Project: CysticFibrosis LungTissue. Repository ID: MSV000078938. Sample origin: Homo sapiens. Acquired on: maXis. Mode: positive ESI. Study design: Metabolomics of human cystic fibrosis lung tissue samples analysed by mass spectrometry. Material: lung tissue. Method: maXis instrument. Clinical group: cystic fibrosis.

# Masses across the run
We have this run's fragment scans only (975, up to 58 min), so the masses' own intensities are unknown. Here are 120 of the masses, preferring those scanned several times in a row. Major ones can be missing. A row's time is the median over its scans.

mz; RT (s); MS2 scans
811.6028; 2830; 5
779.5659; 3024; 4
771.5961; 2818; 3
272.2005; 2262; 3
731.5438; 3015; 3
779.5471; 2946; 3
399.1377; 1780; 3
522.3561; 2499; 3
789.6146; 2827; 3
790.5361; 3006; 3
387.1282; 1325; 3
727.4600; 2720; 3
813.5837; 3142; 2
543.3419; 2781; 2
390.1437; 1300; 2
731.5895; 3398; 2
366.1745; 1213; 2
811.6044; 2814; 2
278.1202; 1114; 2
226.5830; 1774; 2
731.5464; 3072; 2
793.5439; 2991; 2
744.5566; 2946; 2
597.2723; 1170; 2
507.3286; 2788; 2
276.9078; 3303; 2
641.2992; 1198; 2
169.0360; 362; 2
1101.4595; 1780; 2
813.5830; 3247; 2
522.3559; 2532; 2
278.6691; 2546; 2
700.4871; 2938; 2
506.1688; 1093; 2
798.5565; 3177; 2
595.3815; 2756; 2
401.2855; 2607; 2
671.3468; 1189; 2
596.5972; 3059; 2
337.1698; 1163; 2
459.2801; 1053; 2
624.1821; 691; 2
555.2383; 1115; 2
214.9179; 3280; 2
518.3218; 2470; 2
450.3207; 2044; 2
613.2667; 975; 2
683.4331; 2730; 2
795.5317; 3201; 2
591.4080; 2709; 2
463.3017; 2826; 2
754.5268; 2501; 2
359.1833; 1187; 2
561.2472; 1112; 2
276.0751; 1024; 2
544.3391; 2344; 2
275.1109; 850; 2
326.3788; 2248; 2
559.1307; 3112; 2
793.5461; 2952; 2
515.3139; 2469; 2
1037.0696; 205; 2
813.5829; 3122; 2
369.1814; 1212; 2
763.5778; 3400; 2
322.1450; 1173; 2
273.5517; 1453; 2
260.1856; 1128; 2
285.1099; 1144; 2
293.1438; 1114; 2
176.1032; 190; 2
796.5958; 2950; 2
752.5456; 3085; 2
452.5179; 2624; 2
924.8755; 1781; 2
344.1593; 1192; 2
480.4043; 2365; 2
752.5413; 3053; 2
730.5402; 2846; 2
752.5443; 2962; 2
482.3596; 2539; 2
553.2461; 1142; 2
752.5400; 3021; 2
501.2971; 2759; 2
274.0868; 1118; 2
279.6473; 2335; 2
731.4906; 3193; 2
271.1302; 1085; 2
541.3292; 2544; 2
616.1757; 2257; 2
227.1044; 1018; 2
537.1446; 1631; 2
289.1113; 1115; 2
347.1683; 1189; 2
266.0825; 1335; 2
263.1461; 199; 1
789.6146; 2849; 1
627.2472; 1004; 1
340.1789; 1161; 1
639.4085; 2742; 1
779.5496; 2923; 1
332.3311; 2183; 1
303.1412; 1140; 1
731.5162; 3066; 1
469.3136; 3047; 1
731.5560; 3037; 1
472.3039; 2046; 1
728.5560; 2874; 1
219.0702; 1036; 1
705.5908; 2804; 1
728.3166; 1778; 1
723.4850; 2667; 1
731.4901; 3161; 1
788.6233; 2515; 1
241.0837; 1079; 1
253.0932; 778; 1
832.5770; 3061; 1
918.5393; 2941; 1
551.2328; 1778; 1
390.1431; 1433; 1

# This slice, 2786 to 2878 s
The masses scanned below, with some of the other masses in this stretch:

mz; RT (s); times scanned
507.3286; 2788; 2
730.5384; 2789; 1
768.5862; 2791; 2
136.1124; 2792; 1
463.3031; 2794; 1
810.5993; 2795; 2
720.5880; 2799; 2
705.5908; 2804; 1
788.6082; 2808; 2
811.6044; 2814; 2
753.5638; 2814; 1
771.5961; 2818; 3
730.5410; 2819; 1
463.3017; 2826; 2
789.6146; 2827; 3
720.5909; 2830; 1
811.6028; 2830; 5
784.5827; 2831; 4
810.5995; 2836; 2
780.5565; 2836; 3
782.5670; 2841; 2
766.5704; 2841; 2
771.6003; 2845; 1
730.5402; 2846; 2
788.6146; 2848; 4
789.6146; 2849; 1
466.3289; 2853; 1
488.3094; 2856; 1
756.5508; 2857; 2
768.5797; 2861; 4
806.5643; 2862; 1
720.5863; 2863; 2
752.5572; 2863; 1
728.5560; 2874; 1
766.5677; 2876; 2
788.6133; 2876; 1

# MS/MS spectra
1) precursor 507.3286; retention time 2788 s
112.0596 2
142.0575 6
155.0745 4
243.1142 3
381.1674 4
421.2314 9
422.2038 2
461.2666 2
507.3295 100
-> Best ion formula, uncertain: C29H47O7+.

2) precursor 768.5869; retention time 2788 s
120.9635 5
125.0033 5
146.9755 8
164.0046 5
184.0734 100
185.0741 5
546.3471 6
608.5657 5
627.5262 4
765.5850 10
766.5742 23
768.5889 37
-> C44H83NO7P+; most likely C44H82NO7P as [M+H]+. No structure assigned. Confidence 0.80. Likely class: Glycerophospholipids.
Peak formulas, by exact mass:
- 608.5657 = C38H74NO4+
- 768.5889 = precursor

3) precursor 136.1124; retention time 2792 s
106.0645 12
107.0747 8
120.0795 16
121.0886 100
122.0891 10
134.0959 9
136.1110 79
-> Composition C9H14N+; not identified further. Confidence 0.92.
Peak formulas, by exact mass:
- 106.0645 = C7H8N+
- 120.0795 = C8H10N+
- 136.1110 = precursor

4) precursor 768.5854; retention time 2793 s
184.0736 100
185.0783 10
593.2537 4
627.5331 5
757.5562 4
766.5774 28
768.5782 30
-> Probably PC O-36:4, C44H82NO7P, as [M+H]+. A better scan would help confirm this. Confidence 0.74.

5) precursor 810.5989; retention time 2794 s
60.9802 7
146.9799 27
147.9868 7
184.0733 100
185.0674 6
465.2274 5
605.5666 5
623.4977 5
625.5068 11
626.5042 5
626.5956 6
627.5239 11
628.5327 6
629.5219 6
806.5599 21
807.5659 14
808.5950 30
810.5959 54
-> C46H85NO8P+; most likely C46H84NO8P as [M+H]+. No structure assigned. Confidence 0.91. Likely class: Glycerophospholipids. A better scan would help confirm this.
Peak formulas, by exact mass:
- 623.4977 = C34H72O7P+
- 628.5327 = C40H70NO4+
- 810.5959 = precursor

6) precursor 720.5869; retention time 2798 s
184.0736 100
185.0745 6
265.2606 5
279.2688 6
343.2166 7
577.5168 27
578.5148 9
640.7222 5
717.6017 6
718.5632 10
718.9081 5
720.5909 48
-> Probably PC O-32:0, C40H82NO7P, as [M+H]+. Confidence 0.86.
Peak formulas, by exact mass:
- 279.2688 = C19H35O+
- 720.5909 = precursor

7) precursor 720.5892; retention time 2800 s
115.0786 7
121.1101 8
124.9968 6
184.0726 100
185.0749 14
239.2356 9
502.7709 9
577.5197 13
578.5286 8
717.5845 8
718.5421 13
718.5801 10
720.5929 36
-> Probably PC O-32:0, C40H82NO7P, as [M+H]+. Confidence 0.86.
Peak formulas, by exact mass:
- 239.2356 = C16H31O+
- 577.5197 = C37H69O4+
- 578.5286 = C33H73NO4P+
- 720.5929 = precursor

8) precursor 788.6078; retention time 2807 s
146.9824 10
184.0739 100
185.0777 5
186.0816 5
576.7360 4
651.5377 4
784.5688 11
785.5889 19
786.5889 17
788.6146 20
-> Best ion formula, uncertain: C44H87NO8P+. A better scan would help confirm this. Confidence 0.72.

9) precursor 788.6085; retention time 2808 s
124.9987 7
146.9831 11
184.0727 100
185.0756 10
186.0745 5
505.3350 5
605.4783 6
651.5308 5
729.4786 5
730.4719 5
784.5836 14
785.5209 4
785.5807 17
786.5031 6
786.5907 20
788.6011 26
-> C44H87NO8P+; most likely C44H86NO8P as [M+H]+. No structure assigned. Confidence 0.75. Likely class: Glycerophospholipids.
Peak formulas, by exact mass:
- 124.9987 = C2H6O4P+
- 146.9831 = C4H4O4P+
- 505.3350 = C26H50O7P+

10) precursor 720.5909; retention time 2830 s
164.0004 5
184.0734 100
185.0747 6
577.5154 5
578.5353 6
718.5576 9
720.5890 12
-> Probably PC O-32:0, C40H82NO7P, as [M+H]+. Confidence 0.89.

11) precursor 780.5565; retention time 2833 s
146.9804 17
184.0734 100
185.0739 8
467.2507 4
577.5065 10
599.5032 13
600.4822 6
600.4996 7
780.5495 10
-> Probably PC 36:5, C44H78NO8P, as [M+H]+. A better scan would help confirm this. Confidence 0.90.
Peak formulas, by exact mass:
- 599.5032 = C39H67O4+
- 600.4996 = C38H66NO4+
- 780.5495 = precursor

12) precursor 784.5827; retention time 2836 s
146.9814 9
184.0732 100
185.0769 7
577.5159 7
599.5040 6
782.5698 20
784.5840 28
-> C44H83NO8P+; most likely C44H82NO8P as [M+H]+. No structure assigned. Confidence 0.95. Likely class: Glycerophospholipids.
Peak formulas, by exact mass:
- 599.5040 = C39H67O4+
- 784.5840 = precursor

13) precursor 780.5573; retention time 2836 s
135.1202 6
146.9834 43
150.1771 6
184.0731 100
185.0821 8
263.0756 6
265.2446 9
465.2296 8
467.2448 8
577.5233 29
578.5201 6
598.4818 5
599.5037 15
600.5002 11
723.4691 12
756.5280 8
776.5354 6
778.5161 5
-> Lipid PC 36:5 (C44H78NO8P, [M+H]+); chains and positions are not fixed. Confidence 0.91.
Peak formulas, by exact mass:
- 146.9834 = C4H4O4P+
- 185.0821 = C9H13O4+
- 577.5233 = C37H69O4+
- 599.5037 = C39H67O4+
- 600.5002 = C38H66NO4+

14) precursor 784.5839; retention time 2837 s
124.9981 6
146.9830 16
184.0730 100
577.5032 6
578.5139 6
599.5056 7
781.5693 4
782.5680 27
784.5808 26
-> C44H83NO8P+; most likely C44H82NO8P as [M+H]+. No structure assigned. Confidence 0.96. Likely class: Glycerophospholipids.
Peak formulas, by exact mass:
- 124.9981 = C2H6O4P+
- 146.9830 = C4H4O4P+
- 578.5139 = C36H68NO4+
- 599.5056 = C39H67O4+
- 784.5808 = precursor

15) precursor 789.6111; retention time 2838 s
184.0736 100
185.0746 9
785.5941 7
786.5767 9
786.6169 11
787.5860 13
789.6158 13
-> Best ion formula, uncertain: C43H86N2O8P+.

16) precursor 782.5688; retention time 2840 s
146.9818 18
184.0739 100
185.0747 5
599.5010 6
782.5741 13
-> Composition C42H82NNaO8P+; not identified further. Confidence 0.97.
Peak formulas, by exact mass:
- 146.9818 = C2H5NaO4P+
- 782.5741 = precursor

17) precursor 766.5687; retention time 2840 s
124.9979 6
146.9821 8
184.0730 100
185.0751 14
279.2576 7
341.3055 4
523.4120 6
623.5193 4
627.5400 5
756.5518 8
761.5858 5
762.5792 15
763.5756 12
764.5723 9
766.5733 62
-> Best ion formula, uncertain: C44H81NO7P+. Confidence 0.85. Likely class: Glycerophospholipids. A better scan would help confirm this.
Peak formulas, by exact mass:
- 341.3055 = C21H41O3+
- 523.4120 = C28H60O6P+
- 627.5400 = C41H71O4+
- 766.5733 = precursor

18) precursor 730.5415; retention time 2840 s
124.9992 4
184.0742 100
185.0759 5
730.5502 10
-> Composition C40H77NO8P+; not identified further. Confidence 1.00. Likely class: Glycerophospholipids.
Peak formulas, by exact mass:
- 124.9992 = C2H6O4P+

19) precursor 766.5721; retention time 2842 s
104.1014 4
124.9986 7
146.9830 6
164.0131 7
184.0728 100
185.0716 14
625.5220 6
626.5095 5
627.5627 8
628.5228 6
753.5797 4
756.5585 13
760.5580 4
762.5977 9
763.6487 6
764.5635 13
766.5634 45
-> Best ion formula, uncertain: C44H81NO7P+. Confidence 0.87. Likely class: Glycerophospholipids.
Peak formulas, by exact mass:
- 124.9986 = C2H6O4P+
- 146.9830 = C4H4O4P+

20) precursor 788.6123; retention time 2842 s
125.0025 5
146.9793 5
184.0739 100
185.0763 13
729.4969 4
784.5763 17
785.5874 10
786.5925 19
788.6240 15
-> C44H87NO8P+; most likely C44H86NO8P as [M+H]+. No structure assigned. Confidence 0.89.

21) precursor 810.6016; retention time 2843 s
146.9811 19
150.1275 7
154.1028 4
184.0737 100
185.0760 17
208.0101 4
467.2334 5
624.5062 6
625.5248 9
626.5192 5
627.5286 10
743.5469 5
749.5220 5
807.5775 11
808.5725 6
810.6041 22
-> Probably PC 38:4, C46H84NO8P, as [M+H]+. Confidence 0.86.
Peak formulas, by exact mass:
- 150.1275 = C10H16N+
- 624.5062 = C37H71NO4P+
- 810.6041 = precursor

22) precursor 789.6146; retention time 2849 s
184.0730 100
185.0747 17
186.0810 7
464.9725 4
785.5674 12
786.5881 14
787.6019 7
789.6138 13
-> Tentatively the lipid PC 36:1 (C44H86NO8P, [M+H]+). The selected precursor is its M+1 isotope peak. Confidence 0.53.

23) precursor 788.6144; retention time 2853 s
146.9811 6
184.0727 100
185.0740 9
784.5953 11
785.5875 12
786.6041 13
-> C44H87NO8P+; most likely C44H86NO8P as [M+H]+. No structure assigned. Confidence 0.92. Likely class: Glycerophospholipids.

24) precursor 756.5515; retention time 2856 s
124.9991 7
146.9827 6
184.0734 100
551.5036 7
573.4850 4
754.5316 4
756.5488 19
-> C42H79NO8P+; most likely C42H78NO8P as [M+H]+. No structure assigned. Confidence 0.93. Likely class: Glycerophospholipids.
Peak formulas, by exact mass:
- 124.9991 = C2H6O4P+
- 146.9827 = C4H4O4P+
- 551.5036 = C35H67O4+
- 756.5488 = precursor

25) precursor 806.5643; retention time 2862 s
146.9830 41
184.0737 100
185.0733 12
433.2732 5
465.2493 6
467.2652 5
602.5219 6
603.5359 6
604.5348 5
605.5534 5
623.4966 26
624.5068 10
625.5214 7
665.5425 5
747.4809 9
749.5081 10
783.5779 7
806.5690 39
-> Best ion formula, uncertain: C46H81NO8P+. Confidence 0.90. Likely class: Glycerophospholipids.
Peak formulas, by exact mass:
- 146.9830 = C4H4O4P+
- 603.5359 = C39H71O4+
- 605.5534 = C39H73O4+
- 749.5081 = C43H74O8P+
- 806.5690 = precursor

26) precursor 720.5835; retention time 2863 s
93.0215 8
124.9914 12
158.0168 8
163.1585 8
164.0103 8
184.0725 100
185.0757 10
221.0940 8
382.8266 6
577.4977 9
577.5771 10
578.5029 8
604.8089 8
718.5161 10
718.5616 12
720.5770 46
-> Tentatively the lipid PC O-32:0 (C40H83NO7P, [M]+). Confidence 0.53.
Peak formulas, by exact mass:
- 164.0103 = C4H7NO4P+

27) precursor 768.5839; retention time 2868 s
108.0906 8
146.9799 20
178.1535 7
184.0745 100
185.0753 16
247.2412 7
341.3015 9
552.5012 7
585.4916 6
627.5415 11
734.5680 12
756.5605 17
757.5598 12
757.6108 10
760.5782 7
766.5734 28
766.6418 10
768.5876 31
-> Probably PC O-36:4, C44H82NO7P, as [M+H]+. Confidence 0.75.
Peak formulas, by exact mass:
- 247.2412 = C18H31+
- 341.3015 = C21H41O3+
- 552.5012 = C34H66NO4+
- 585.4916 = C38H65O4+
- 768.5876 = precursor

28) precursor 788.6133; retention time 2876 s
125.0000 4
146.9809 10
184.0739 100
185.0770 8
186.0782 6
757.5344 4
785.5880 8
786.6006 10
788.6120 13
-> C44H87NO8P+; most likely C44H86NO8P as [M+H]+. No structure assigned. Confidence 0.92.
Peak formulas, by exact mass:
- 125.0000 = C2H6O4P+
- 788.6120 = precursor

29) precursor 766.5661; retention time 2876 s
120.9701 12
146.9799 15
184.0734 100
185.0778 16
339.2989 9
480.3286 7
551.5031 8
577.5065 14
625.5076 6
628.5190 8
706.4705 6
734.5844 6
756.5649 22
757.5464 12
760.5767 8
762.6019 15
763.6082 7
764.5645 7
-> Best ion formula, uncertain: C44H81NO7P+. A better scan would help confirm this. Confidence 0.79.
Peak formulas, by exact mass:
- 120.9701 = C2H2O4P+
- 551.5031 = C35H67O4+

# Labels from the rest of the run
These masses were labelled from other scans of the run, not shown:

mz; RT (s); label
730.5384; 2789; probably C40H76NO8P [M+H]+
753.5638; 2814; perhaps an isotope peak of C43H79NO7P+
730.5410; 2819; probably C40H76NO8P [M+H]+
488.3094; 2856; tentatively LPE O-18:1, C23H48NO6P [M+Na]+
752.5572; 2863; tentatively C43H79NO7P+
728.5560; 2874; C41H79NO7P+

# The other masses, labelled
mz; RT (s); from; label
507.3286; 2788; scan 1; tentatively C29H47O7+
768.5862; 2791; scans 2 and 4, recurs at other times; likely PC O-36:4, C44H82NO7P [M+H]+ (perhaps background, or a peak's tail)
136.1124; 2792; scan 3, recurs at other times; C9H14N+ (perhaps background, or a peak's tail)
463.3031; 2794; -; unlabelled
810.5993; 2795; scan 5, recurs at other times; probably C46H84NO8P [M+H]+ (perhaps background, or a peak's tail)
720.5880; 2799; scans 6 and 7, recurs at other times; likely PC O-32:0, C40H82NO7P [M+H]+ (perhaps background, or a peak's tail)
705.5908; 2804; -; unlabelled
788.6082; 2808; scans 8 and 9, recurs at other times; probably C44H86NO8P [M+H]+ (perhaps background, or a peak's tail)
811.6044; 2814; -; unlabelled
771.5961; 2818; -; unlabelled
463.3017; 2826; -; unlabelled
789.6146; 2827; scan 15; tentatively C43H86N2O8P+
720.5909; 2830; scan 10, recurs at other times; likely PC O-32:0, C40H82NO7P [M+H]+ (perhaps background, or a peak's tail)
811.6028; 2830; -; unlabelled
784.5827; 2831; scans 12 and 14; probably C44H82NO8P [M+H]+
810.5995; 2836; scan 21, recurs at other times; likely PC 38:4, C46H84NO8P [M+H]+ (perhaps background, or a peak's tail)
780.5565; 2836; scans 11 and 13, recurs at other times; likely PC 36:5, C44H78NO8P [M+H]+ (perhaps background, or a peak's tail)
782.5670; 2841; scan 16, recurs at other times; C42H82NNaO8P+ (perhaps background, or a peak's tail)
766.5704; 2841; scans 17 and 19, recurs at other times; tentatively C44H81NO7P+ (perhaps background, or a peak's tail)
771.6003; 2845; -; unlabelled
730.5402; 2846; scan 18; C40H77NO8P+
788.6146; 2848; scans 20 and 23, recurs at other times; probably C44H86NO8P [M+H]+ (perhaps background, or a peak's tail)
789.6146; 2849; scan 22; perhaps an isotope peak of C44H87NO8P+
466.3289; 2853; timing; probably [M+H]+ of the molecule that gives 488.3094 (tentatively LPE O-18:1)
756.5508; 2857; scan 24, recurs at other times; probably C42H78NO8P [M+H]+ (perhaps background, or a peak's tail)
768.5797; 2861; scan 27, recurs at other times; likely PC O-36:4, C44H82NO7P [M+H]+ (perhaps background, or a peak's tail)
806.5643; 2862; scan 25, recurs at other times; tentatively C46H81NO8P+ (perhaps background, or a peak's tail)
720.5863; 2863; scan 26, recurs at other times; tentatively PC O-32:0, C40H83NO7P [M]+ (perhaps background, or a peak's tail)
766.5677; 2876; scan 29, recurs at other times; tentatively C44H81NO7P+ (perhaps background, or a peak's tail)
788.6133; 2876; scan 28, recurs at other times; probably C44H86NO8P [M+H]+ (perhaps background, or a peak's tail)

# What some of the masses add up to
- At 2856 s, 2 masses probably come from one molecule, tentatively LPE O-18:1 (C23H48NO6P): 488.3094 [M+Na]+ and 466.3289 [M+H]+.